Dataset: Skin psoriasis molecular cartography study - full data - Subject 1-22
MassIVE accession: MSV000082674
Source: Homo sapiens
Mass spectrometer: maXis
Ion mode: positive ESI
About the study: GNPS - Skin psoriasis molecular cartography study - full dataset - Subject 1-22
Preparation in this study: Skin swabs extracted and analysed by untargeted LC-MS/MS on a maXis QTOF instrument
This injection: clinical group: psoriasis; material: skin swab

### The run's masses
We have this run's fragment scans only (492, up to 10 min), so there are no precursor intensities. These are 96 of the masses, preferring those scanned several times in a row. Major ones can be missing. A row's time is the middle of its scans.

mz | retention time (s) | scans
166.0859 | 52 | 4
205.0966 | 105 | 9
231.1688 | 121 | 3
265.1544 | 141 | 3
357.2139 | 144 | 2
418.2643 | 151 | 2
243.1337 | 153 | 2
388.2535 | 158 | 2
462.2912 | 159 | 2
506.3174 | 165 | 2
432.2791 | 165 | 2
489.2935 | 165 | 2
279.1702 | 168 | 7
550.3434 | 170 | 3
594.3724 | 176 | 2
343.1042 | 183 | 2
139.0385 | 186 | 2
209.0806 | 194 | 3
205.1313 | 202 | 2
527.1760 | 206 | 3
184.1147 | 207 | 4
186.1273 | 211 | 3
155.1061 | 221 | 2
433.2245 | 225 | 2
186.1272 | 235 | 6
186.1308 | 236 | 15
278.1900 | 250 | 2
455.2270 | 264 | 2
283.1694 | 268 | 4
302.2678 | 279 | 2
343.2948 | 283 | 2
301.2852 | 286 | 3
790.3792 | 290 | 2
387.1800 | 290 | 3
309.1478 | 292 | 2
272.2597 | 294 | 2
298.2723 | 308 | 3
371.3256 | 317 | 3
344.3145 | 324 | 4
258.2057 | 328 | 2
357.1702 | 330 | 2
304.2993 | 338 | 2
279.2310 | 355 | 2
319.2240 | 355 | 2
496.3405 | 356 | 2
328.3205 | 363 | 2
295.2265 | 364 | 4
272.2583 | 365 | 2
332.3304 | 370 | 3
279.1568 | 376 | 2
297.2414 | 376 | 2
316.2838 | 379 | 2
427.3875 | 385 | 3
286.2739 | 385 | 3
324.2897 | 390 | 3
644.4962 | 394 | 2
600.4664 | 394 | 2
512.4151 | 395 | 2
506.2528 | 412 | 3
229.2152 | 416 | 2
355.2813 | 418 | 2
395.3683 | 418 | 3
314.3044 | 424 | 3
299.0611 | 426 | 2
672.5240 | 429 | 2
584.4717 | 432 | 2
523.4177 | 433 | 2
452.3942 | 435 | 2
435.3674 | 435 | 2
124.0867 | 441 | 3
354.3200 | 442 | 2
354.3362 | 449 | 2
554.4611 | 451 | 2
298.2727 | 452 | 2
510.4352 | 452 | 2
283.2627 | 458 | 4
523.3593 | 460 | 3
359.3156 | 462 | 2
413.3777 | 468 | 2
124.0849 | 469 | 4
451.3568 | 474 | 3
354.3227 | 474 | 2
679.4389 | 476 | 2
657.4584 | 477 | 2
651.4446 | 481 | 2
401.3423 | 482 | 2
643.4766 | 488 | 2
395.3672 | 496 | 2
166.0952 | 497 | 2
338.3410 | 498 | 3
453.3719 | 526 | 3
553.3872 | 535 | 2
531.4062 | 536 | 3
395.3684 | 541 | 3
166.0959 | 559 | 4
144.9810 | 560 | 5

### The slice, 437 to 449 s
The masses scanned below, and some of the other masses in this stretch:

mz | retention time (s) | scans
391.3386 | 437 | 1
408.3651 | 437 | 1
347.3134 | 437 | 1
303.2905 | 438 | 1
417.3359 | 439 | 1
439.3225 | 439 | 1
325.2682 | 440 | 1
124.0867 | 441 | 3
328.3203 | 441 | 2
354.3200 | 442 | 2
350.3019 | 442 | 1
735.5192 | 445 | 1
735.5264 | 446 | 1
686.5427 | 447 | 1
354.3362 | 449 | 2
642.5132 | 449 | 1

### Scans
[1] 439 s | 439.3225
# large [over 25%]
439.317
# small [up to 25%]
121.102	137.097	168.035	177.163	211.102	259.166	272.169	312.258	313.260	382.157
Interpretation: By mass alone: 137.097 C9H13O+, 121.102 C9H13+.

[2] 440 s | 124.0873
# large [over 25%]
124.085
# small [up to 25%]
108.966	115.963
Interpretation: Best ion formula, uncertain: C6H10N3+. This scan alone may not settle the call.

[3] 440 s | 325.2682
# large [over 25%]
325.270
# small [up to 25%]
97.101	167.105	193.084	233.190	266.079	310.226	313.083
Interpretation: Best ion formula, uncertain: C18H38NaO3+. Another ion of the same compound would help confirm this.

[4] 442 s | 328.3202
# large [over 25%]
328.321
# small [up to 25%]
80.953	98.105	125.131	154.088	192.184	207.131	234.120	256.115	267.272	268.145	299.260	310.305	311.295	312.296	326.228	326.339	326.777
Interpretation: Ion formula C20H42NO2+; adduct and structure open.

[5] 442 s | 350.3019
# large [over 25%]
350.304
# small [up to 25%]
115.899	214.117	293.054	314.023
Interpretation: Ion formula C20H41NNaO2+; adduct and structure open. Another ion of the same compound would help confirm this.

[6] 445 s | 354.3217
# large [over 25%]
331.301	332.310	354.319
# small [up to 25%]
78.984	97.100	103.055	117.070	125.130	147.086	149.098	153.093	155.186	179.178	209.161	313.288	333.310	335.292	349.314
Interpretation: By mass alone: 117.070 C9H9+, 103.055 C8H7+, 97.100 C7H13+.

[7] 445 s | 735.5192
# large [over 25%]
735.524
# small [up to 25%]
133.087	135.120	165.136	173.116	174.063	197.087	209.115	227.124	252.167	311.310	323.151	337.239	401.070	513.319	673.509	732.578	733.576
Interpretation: Best ion formula, uncertain: C37H76NaO12+. Another ion of the same compound would help confirm this.

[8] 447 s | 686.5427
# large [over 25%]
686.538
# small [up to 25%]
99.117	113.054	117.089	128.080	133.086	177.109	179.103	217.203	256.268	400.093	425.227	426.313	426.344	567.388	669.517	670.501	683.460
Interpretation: Best ion formula, uncertain: C35H76NO11+. This scan alone may not settle the call.

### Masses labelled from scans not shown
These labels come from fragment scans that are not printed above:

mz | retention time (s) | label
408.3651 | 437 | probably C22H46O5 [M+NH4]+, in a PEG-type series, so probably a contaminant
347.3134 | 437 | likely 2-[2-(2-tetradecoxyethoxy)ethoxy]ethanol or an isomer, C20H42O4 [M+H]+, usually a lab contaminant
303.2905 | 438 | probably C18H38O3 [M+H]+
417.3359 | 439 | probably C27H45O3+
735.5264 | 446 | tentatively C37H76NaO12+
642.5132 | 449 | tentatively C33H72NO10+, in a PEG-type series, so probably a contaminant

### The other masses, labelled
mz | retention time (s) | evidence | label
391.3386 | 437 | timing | probably [M+H]+ of the molecule that gives 408.3651 (C22H46O5), in a PEG-type series, so probably a contaminant
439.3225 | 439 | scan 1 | no label
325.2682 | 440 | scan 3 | tentatively C18H38NaO3+
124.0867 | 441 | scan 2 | tentatively C6H10N3+
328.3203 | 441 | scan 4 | probably C20H42NO2+
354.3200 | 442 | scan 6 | no label
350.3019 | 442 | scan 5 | probably C20H41NNaO2+
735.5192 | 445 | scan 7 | tentatively C37H76NaO12+
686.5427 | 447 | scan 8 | tentatively C35H76NO11+, in a PEG-type series, so probably a contaminant
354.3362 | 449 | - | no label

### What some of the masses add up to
- At 437 s, 2 masses probably come from one molecule, C22H46O5, in a PEG-type series, so probably a contaminant: 408.3651 [M+NH4]+ and 391.3386 [M+H]+.